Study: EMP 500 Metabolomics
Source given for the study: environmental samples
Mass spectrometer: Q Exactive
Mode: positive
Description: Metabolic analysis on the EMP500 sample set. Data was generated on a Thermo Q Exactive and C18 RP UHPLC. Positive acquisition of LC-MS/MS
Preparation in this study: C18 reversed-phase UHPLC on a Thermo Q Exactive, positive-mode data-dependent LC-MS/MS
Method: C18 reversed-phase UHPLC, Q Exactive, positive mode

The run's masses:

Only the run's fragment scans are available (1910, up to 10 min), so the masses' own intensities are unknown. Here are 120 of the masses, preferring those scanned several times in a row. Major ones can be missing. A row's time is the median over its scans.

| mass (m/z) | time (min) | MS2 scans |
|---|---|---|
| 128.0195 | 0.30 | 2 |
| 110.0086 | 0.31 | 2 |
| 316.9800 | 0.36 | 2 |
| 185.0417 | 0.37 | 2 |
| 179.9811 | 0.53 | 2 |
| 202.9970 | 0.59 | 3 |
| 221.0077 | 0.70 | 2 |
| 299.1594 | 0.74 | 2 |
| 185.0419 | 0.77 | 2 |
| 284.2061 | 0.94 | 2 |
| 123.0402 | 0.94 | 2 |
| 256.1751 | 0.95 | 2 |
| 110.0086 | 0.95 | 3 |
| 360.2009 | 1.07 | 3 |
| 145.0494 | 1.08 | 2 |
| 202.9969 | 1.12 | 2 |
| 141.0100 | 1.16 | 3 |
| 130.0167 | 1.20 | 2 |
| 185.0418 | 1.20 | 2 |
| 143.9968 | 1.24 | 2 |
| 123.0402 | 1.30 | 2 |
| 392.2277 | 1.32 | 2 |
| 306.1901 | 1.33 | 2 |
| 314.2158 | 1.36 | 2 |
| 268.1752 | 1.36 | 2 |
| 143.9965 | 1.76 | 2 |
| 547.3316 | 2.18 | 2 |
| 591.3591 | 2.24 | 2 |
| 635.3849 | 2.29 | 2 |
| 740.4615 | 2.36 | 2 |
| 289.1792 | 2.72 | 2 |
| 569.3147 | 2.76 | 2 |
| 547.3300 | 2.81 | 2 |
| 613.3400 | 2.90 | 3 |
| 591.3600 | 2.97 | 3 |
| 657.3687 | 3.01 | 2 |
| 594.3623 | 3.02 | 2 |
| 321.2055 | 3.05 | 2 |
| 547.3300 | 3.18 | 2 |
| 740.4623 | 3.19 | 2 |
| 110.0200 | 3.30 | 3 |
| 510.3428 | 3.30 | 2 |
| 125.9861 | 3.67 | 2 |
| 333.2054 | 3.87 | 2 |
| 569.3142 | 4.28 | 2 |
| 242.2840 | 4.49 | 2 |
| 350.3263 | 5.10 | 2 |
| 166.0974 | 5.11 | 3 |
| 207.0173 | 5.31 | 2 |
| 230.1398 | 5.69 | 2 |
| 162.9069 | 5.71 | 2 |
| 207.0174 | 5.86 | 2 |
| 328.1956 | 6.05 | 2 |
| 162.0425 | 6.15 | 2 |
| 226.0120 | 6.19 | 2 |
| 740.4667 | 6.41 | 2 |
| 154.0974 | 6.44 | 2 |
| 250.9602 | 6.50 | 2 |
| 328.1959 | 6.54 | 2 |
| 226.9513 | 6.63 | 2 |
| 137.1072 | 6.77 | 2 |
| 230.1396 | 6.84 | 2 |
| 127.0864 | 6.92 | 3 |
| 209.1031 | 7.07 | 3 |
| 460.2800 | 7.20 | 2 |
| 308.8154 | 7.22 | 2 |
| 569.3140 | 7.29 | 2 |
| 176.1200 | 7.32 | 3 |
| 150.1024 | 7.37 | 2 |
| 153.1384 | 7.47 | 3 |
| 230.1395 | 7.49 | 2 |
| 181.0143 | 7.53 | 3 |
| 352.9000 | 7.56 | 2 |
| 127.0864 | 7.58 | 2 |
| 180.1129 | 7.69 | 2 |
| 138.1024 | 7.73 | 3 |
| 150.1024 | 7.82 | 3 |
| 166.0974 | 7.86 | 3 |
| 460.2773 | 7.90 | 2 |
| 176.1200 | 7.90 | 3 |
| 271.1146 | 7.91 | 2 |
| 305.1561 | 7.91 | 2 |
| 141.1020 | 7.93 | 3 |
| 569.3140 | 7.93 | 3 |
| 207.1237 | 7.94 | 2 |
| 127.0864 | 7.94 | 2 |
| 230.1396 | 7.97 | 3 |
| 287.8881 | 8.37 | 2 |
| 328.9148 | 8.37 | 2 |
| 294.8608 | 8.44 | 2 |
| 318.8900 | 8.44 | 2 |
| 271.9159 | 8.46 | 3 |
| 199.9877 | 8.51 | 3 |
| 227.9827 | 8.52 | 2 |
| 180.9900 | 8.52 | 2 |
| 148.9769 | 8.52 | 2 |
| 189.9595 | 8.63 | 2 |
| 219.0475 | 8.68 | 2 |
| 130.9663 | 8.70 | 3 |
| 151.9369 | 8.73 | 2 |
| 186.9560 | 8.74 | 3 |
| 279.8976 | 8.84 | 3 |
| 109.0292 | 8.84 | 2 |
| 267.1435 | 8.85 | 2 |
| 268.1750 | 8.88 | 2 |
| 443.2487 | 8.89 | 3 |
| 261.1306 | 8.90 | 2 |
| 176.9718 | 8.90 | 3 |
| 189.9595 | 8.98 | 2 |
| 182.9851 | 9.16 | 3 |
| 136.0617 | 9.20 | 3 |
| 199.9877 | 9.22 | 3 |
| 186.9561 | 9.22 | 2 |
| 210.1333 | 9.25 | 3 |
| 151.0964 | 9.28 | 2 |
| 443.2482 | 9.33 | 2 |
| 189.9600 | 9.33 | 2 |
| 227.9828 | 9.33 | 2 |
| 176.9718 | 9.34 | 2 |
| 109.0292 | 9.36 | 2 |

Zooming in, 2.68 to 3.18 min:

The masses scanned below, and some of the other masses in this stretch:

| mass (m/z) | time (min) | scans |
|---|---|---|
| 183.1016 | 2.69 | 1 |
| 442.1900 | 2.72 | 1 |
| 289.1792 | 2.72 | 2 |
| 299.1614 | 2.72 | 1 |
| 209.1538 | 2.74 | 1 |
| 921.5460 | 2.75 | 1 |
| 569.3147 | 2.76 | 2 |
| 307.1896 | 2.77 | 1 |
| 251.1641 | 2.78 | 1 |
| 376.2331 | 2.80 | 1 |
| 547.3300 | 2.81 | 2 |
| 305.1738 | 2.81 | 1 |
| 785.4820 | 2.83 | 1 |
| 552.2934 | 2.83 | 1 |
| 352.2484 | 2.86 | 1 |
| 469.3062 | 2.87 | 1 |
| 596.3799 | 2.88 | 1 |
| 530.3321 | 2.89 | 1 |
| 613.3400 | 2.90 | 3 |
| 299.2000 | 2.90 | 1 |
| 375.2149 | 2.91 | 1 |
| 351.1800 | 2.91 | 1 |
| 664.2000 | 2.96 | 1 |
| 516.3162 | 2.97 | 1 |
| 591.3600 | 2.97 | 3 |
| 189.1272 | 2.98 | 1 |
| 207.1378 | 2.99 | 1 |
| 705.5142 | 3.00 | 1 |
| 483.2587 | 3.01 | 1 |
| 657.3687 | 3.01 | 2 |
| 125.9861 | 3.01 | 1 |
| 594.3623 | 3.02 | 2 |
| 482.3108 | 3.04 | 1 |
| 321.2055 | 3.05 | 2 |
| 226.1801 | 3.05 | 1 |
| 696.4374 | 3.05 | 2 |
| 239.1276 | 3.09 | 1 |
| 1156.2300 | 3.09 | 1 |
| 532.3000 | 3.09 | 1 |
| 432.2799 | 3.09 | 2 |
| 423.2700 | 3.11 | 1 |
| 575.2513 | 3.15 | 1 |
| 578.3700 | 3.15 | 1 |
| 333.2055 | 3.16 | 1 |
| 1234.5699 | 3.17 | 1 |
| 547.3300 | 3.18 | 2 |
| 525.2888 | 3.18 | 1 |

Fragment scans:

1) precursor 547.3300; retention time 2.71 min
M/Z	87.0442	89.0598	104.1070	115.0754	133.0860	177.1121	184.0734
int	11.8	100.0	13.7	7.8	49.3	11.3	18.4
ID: [M+H]+ of C24H50O13, probably dodecaethylene glycol, OCCOCCOCCOCCOCCOCCOCCOCCOCCOCCOCCOCCO. Likely class: Organooxygen compounds.
Peak assignments: m/z 177.1121 C8H17O4+ (*CCOCCOCCOCCO); m/z 115.0754 C6H11O2+; m/z 89.0598 C4H9O2+ (*CCOCCO); m/z 87.0442 C4H7O2+
Candidates for C24H50O13 [M+H]+, with the chance of each: dodecaethylene glycol, OCCOCCOCCOCCOCCOCCOCCOCCOCCOCCOCCOCCO: 0.82; not listed: 0.18

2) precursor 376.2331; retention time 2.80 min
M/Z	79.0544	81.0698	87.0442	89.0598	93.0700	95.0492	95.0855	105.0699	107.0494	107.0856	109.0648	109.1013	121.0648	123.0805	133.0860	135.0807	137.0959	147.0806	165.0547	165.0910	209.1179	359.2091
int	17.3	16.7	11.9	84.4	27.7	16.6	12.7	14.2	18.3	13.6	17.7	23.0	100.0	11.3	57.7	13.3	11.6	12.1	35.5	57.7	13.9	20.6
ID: Ion C18H34NO7+, likely [M+NH4]+ of C18H30O7; structure open.
Peak assignments: m/z 165.0910 C10H13O2+; m/z 165.0547 C9H9O3+; m/z 147.0806 C10H11O+; m/z 137.0959 C9H13O+; m/z 135.0807 C9H11O+; m/z 123.0805 C8H11O+; m/z 121.0648 C8H9O+; m/z 109.1013 C8H13+; m/z 109.0648 C7H9O+; m/z 107.0856 C8H11+; m/z 107.0494 C7H7O+; m/z 105.0699 C8H9+; m/z 95.0855 C7H11+; m/z 95.0492 C6H7O+; m/z 93.0700 C7H9+; m/z 89.0598 C4H9O2+; m/z 87.0442 C4H7O2+; m/z 81.0698 C6H9+; m/z 79.0544 C6H7+

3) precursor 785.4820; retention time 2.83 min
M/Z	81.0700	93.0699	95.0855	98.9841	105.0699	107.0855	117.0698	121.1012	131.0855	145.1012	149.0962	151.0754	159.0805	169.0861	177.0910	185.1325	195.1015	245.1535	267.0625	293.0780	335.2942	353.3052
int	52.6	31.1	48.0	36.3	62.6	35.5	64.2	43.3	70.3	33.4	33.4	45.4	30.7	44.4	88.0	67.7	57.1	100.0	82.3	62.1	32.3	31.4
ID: Low-mass fragments fit 169.0861 C9H13O3+, 151.0754 C9H11O2+, 149.0962 C10H13O+, 145.1012 C11H13+, 131.0855 C10H11+, 121.1012 C9H13+, 117.0698 C9H9+, 107.0855 C8H11+, 105.0699 C8H9+, 95.0855 C7H11+, 93.0699 C7H9+, 81.0700 C6H9+. No formula scored well. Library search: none.

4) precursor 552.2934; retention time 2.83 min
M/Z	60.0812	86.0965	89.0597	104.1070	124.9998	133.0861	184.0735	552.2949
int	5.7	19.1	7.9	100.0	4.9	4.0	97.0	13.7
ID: Formula candidates: C25H47NO10P+, score 0.79; C30H43NNaO7+, score 0.18. If right, neutral C25H46NO10P, [M+H]+. If C25H47NO10P+: fragments: 184.0735 C5H15NO4P+, 124.9998 C2H6O4P+, 104.1070 C5H14NO+, 89.0597 C4H9O2+, 86.0965 C5H12N+, 60.0812 C3H10N+. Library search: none.

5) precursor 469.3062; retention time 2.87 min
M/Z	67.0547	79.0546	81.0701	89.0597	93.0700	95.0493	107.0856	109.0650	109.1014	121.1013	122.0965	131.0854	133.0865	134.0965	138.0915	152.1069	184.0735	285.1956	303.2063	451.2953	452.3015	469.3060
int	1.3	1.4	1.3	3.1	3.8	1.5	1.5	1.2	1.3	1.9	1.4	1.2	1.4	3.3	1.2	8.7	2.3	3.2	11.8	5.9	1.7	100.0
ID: Ion formula C28H41N2O4+; adduct and structure open.
Peak assignments: m/z 469.3060 precursor; m/z 451.2953 C28H39N2O3+; m/z 303.2063 C18H27N2O2+; m/z 285.1956 C18H25N2O+; m/z 152.1069 C9H14NO+; m/z 138.0915 C8H12NO+; m/z 134.0965 C9H12N+; m/z 131.0854 C10H11+; m/z 122.0965 C8H12N+; m/z 121.1013 C9H13+; m/z 109.1014 C8H13+; m/z 109.0650 C7H9O+; m/z 107.0856 C8H11+; m/z 95.0493 C6H7O+; m/z 93.0700 C7H9+; m/z 81.0701 C6H9+; m/z 79.0546 C6H7+; m/z 67.0547 C5H7+

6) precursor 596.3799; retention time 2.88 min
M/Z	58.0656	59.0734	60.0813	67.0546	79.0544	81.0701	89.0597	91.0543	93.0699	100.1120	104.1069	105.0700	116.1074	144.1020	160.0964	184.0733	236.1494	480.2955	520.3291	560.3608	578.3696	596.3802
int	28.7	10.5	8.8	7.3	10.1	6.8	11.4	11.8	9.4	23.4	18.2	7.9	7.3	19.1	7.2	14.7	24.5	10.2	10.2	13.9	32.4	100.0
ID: Neutral losses: H2O to 578.3696, 2 H2O to 560.3608. Formula candidates: C32H54NO9+, score 0.84. If C32H54NO9+: fragment formulas: 578.3696 C32H52NO8+, 480.2955 C26H42NO7+, 236.1494 C10H22NO5+, 160.0964 C7H14NO3+, 144.1020 C7H14NO2+, 116.1074 C6H14NO+, 105.0700 C8H9+, 104.1069 C5H14NO+, 100.1120 C6H14N+, 93.0699 C7H9+, 91.0543 C7H7+, 81.0701 C6H9+, 79.0544 C6H7+, 67.0546 C5H7+, 60.0813 C3H10N+, 58.0656 C3H8N+. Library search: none.

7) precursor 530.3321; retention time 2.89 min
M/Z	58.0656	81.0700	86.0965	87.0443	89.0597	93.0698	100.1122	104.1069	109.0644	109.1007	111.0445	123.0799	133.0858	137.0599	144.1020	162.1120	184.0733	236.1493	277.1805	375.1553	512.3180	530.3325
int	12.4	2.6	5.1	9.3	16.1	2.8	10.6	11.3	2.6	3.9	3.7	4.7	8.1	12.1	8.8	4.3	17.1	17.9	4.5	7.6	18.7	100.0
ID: Low-mass fragments fit 144.1020 C7H14NO2+, 137.0599 C8H9O2+, 111.0445 C6H7O2+, 109.1007 C8H13+, 109.0644 C7H9O+, 104.1069 C5H14NO+, 100.1122 C6H14N+, 93.0698 C7H9+, 89.0597 C4H9O2+, 87.0443 C4H7O2+, 86.0965 C5H12N+, 81.0700 C6H9+, 58.0656 C3H8N+. No formula scored well. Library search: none.

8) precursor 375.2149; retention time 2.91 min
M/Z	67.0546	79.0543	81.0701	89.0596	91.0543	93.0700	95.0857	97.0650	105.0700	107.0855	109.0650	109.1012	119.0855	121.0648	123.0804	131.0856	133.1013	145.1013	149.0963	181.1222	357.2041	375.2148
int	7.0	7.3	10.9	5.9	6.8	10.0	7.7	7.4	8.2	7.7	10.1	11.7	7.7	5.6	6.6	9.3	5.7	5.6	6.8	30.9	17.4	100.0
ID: Ion formula C22H31O5+; adduct and structure open. This scan alone may not settle the call.
Peak assignments: m/z 375.2148 precursor; m/z 181.1222 C11H17O2+; m/z 149.0963 C10H13O+; m/z 145.1013 C11H13+; m/z 131.0856 C10H11+; m/z 123.0804 C8H11O+; m/z 121.0648 C8H9O+; m/z 119.0855 C9H11+; m/z 109.1012 C8H13+; m/z 109.0650 C7H9O+; m/z 107.0855 C8H11+; m/z 105.0700 C8H9+; m/z 97.0650 C6H9O+; m/z 95.0857 C7H11+; m/z 93.0700 C7H9+; m/z 91.0543 C7H7+; m/z 81.0701 C6H9+; m/z 79.0543 C6H7+; m/z 67.0546 C5H7+

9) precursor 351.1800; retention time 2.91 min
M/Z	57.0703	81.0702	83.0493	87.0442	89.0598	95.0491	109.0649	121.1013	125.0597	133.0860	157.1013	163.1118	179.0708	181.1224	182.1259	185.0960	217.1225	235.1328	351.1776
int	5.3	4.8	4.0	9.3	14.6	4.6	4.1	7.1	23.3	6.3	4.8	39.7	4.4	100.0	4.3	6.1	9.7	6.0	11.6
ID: Tentative composition C19H27O6+.
Peak assignments: m/z 351.1776 precursor; m/z 235.1328 C14H19O3+; m/z 217.1225 C14H17O2+; m/z 185.0960 C13H13O+; m/z 181.1224 C11H17O2+; m/z 179.0708 C10H11O3+; m/z 163.1118 C11H15O+; m/z 157.1013 C12H13+; m/z 125.0597 C7H9O2+; m/z 121.1013 C9H13+; m/z 109.0649 C7H9O+; m/z 95.0491 C6H7O+; m/z 89.0598 C4H9O2+; m/z 87.0442 C4H7O2+; m/z 83.0493 C5H7O+; m/z 81.0702 C6H9+; m/z 57.0703 C4H9+
Candidates for C19H26O6 [M+H]+, with the chance of each: CC(=CC=C(O)C(=O)O)C(=O)CCC1C(=O)CCC2(C)C(O)CCC12: 0.24; not listed: 0.76

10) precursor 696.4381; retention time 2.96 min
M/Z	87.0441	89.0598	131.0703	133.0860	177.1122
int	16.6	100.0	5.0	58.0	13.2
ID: [M+NH4]+ of C30H62O16, probably HO-PEG15-OH, OCCOCCOCCOCCOCCOCCOCCOCCOCCOCCOCCOCCOCCOCCOCCO. Likely class: Organooxygen compounds.
Peak assignments: m/z 177.1122 C8H17O4+ (*CCOCCOCCOCCO); m/z 131.0703 C6H11O3+; m/z 89.0598 C4H9O2+ (*CCOCCO); m/z 87.0441 C4H7O2+
Candidates for C30H62O16 [M+NH4]+, with the chance of each: HO-PEG15-OH, OCCOCCOCCOCCOCCOCCOCCOCCOCCOCCOCCOCCOCCOCCOCCO: 0.89; not listed: 0.11

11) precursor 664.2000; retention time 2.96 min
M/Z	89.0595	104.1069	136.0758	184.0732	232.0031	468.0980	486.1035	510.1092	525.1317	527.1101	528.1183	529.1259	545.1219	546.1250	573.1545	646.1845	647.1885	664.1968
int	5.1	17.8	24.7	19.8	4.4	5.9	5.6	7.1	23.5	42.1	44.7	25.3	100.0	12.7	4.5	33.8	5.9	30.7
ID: Low-mass fragments fit 136.0758 C8H10NO+, 104.1069 C5H14NO+, 89.0595 C4H9O2+. No formula scored well. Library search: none.

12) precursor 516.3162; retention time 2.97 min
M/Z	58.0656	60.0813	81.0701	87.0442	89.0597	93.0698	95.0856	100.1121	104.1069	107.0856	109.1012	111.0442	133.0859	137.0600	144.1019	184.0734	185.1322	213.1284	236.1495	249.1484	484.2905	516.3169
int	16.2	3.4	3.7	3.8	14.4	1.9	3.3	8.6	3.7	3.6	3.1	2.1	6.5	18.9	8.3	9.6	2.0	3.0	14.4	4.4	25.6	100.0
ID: Neutral losses: CH4O to 484.2905. Formula candidates: C26H46NO9+, score 0.81. If C26H46NO9+: assigned product ions: 484.2905 C25H42NO8+, 249.1484 C15H21O3+, 236.1495 C10H22NO5+, 185.1322 C14H17+, 144.1019 C7H14NO2+, 137.0600 C8H9O2+, 111.0442 C6H7O2+, 109.1012 C8H13+, 107.0856 C8H11+, 104.1069 C5H14NO+, 100.1121 C6H14N+, 95.0856 C7H11+, 93.0698 C7H9+, 89.0597 C4H9O2+, 87.0442 C4H7O2+, 81.0701 C6H9+, 60.0813 C3H10N+, 58.0656 C3H8N+. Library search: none.

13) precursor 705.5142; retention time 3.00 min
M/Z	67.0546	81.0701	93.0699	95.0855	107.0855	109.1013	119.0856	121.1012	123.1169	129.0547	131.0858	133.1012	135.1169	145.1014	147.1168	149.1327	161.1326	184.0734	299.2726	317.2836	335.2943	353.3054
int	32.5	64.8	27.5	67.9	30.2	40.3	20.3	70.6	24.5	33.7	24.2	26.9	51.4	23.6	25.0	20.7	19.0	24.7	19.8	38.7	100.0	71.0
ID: Formula candidates: C38H73O11+, score 0.82. If right, neutral C38H72O11, [M+H]+. If C38H73O11+: fragment formulas: 353.3054 C22H41O3+, 335.2943 C22H39O2+, 317.2836 C22H37O+, 299.2726 C22H35+, 161.1326 C12H17+, 149.1327 C11H17+, 147.1168 C11H15+, 145.1014 C11H13+, 135.1169 C10H15+, 131.0858 C10H11+, 129.0547 C6H9O3+, 123.1169 C9H15+, 121.1012 C9H13+, 119.0856 C9H11+, 109.1013 C8H13+, 107.0855 C8H11+, 95.0855 C7H11+, 93.0699 C7H9+, 81.0701 C6H9+, 67.0546 C5H7+. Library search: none.

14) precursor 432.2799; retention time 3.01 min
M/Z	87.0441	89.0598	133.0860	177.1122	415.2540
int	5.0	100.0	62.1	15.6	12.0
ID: [M+NH4]+ of C18H38O10, probably Nonaethylene glycol, OCCOCCOCCOCCOCCOCCOCCOCCOCCO. Likely class: Organooxygen compounds.
Peak assignments: m/z 415.2540 C18H39O10+; m/z 177.1122 C8H17O4+ (*CCOCCOCCOCCO); m/z 89.0598 C4H9O2+ (*CCOCCO); m/z 87.0441 C4H7O2+
Candidates for C18H38O10 [M+NH4]+, with the chance of each: Nonaethylene glycol, OCCOCCOCCOCCOCCOCCOCCOCCOCCO: 0.88; not listed: 0.12

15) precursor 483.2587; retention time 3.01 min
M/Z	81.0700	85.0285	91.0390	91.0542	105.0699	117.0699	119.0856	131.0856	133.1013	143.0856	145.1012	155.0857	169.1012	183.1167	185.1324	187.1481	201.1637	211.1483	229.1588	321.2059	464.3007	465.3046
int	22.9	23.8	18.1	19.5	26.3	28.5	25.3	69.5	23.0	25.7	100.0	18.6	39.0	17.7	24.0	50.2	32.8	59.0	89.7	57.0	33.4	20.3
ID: Ion formula C25H39O9+; adduct and structure open.
Peak assignments: m/z 321.2059 C19H29O4+; m/z 229.1588 C16H21O+; m/z 211.1483 C16H19+; m/z 201.1637 C15H21+; m/z 187.1481 C14H19+; m/z 185.1324 C14H17+; m/z 183.1167 C14H15+; m/z 169.1012 C13H13+; m/z 155.0857 C12H11+; m/z 145.1012 C11H13+; m/z 143.0856 C11H11+; m/z 131.0856 C10H11+; m/z 119.0856 C9H11+; m/z 117.0699 C9H9+; m/z 105.0699 C8H9+; m/z 91.0542 C7H7+; m/z 91.0390 C3H7O3+; m/z 85.0285 C4H5O2+; m/z 81.0700 C6H9+

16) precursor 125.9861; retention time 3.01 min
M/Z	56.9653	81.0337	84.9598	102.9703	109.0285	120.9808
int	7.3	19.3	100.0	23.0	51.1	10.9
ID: Reads as inorganic or metal-containing ion.

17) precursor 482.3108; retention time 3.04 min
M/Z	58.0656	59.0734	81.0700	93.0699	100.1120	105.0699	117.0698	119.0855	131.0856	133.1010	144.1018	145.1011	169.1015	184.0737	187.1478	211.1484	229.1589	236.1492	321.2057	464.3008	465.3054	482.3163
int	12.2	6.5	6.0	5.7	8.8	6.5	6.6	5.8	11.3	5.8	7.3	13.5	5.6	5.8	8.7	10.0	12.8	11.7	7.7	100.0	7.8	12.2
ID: Ion formula C26H44NO7+; adduct and structure open.
Peak assignments: m/z 482.3163 precursor; m/z 464.3008 C26H42NO6+; m/z 321.2057 C19H29O4+; m/z 236.1492 C10H22NO5+; m/z 229.1589 C16H21O+; m/z 211.1484 C16H19+; m/z 187.1478 C14H19+; m/z 169.1015 C13H13+; m/z 145.1011 C11H13+; m/z 144.1018 C7H14NO2+; m/z 131.0856 C10H11+; m/z 119.0855 C9H11+; m/z 117.0698 C9H9+; m/z 105.0699 C8H9+; m/z 100.1120 C6H14N+; m/z 93.0699 C7H9+; m/z 81.0700 C6H9+; m/z 58.0656 C3H8N+

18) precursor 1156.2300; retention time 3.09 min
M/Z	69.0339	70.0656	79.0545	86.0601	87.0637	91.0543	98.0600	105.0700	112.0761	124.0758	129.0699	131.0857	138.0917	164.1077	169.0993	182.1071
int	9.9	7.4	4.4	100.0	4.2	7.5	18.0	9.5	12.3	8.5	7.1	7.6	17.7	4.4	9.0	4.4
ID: Low-mass fragments fit 138.0917 C8H12NO+, 131.0857 C10H11+, 129.0699 C10H9+, 124.0758 C7H10NO+, 112.0761 C6H10NO+, 105.0700 C8H9+, 98.0600 C5H8NO+, 91.0543 C7H7+, 86.0601 C4H8NO+, 70.0656 C4H8N+, 69.0339 C4H5O+. No formula scored well. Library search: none.

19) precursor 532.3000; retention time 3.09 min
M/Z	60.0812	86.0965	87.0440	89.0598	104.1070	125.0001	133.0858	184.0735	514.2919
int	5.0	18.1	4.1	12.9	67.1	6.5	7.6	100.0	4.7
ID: Likely the lipid PC 18:3 (C26H46NO8P, [M+H]+).
Peak assignments: m/z 514.2919 C26H45NO7P+; m/z 184.0735 C5H15NO4P+; m/z 125.0001 C2H6O4P+; m/z 104.1070 C5H14NO+; m/z 89.0598 C4H9O2+; m/z 87.0440 C4H7O2+; m/z 86.0965 C5H12N+; m/z 60.0812 C3H10N+

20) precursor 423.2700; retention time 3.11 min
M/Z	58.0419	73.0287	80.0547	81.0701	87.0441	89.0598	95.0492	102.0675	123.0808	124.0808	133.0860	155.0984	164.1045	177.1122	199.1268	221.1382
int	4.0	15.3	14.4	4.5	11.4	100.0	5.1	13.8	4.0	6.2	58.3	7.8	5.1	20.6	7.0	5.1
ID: Low-mass fragments fit 95.0492 C6H7O+, 89.0598 C4H9O2+, 87.0441 C4H7O2+, 73.0287 C3H5O2+. Formula candidates: C19H39N2O8+, score 0.11. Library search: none.

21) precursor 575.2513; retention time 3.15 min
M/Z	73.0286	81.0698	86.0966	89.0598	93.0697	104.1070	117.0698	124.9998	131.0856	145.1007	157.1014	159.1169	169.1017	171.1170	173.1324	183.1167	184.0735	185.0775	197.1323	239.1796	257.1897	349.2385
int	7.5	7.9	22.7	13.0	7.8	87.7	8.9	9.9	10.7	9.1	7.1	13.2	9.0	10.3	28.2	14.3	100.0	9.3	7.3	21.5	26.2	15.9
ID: Low-mass fragments fit 173.1324 C13H17+, 171.1170 C13H15+, 169.1017 C13H13+, 159.1169 C12H15+, 157.1014 C12H13+, 145.1007 C11H13+, 131.0856 C10H11+, 117.0698 C9H9+, 104.1070 C5H14NO+, 93.0697 C7H9+, 89.0598 C4H9O2+, 86.0966 C5H12N+, 81.0698 C6H9+, 73.0286 C3H5O2+. No formula scored well. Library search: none.

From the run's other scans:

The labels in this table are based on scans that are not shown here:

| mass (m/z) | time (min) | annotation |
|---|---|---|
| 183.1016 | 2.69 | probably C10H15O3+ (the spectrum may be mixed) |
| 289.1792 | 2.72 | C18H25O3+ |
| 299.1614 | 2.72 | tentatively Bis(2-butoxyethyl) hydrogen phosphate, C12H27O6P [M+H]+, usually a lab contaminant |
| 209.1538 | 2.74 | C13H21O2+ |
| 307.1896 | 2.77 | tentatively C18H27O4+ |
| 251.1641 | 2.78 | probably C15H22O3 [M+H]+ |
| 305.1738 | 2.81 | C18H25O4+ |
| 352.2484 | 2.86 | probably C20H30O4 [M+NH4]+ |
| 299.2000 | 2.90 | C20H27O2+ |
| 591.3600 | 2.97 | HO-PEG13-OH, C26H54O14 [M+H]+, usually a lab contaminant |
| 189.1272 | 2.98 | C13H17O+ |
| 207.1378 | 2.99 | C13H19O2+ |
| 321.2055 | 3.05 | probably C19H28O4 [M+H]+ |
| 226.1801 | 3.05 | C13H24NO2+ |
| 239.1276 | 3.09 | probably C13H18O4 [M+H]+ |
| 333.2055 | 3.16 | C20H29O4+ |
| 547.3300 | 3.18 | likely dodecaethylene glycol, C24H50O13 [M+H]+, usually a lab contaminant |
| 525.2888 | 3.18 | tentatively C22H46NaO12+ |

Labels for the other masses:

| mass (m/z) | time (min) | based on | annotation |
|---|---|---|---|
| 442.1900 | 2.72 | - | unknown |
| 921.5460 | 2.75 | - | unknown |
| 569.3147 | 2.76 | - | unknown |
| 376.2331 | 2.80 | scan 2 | probably C18H30O7 [M+NH4]+ |
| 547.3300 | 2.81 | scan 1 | likely dodecaethylene glycol, C24H50O13 [M+H]+, usually a lab contaminant |
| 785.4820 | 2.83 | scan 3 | unknown |
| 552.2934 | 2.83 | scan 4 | unknown |
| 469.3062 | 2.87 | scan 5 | C28H41N2O4+ |
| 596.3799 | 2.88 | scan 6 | unknown |
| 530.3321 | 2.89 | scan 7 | unknown |
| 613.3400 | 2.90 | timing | probably [M+Na]+ of the molecule that gives 591.3600 (HO-PEG13-OH), usually a lab contaminant |
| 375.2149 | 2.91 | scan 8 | probably C22H31O5+ |
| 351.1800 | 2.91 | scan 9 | tentatively C19H27O6+ |
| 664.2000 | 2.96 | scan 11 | unknown |
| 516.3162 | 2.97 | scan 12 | unknown |
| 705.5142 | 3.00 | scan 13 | unknown |
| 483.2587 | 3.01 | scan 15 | C25H39O9+ |
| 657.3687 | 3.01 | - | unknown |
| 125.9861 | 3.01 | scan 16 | probably an inorganic or metal-containing ion |
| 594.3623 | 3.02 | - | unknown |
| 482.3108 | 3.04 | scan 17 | C26H44NO7+ |
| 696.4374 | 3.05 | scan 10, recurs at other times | likely HO-PEG15-OH, C30H62O16 [M+NH4]+, usually a lab contaminant (perhaps background, or a peak's tail) |
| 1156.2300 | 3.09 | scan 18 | unknown |
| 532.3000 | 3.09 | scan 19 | likely PC 18:3, C26H46NO8P [M+H]+ |
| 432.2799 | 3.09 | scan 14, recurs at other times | likely Nonaethylene glycol, C18H38O10 [M+NH4]+, usually a lab contaminant (perhaps background, or a peak's tail) |
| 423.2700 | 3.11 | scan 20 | unknown |
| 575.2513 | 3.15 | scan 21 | unknown |
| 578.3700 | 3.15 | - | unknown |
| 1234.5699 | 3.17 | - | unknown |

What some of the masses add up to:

- At 2.97 min, 2 masses probably come from one molecule, HO-PEG13-OH (C26H54O14), usually a lab contaminant: 591.3600 [M+H]+ and 613.3400 [M+Na]+.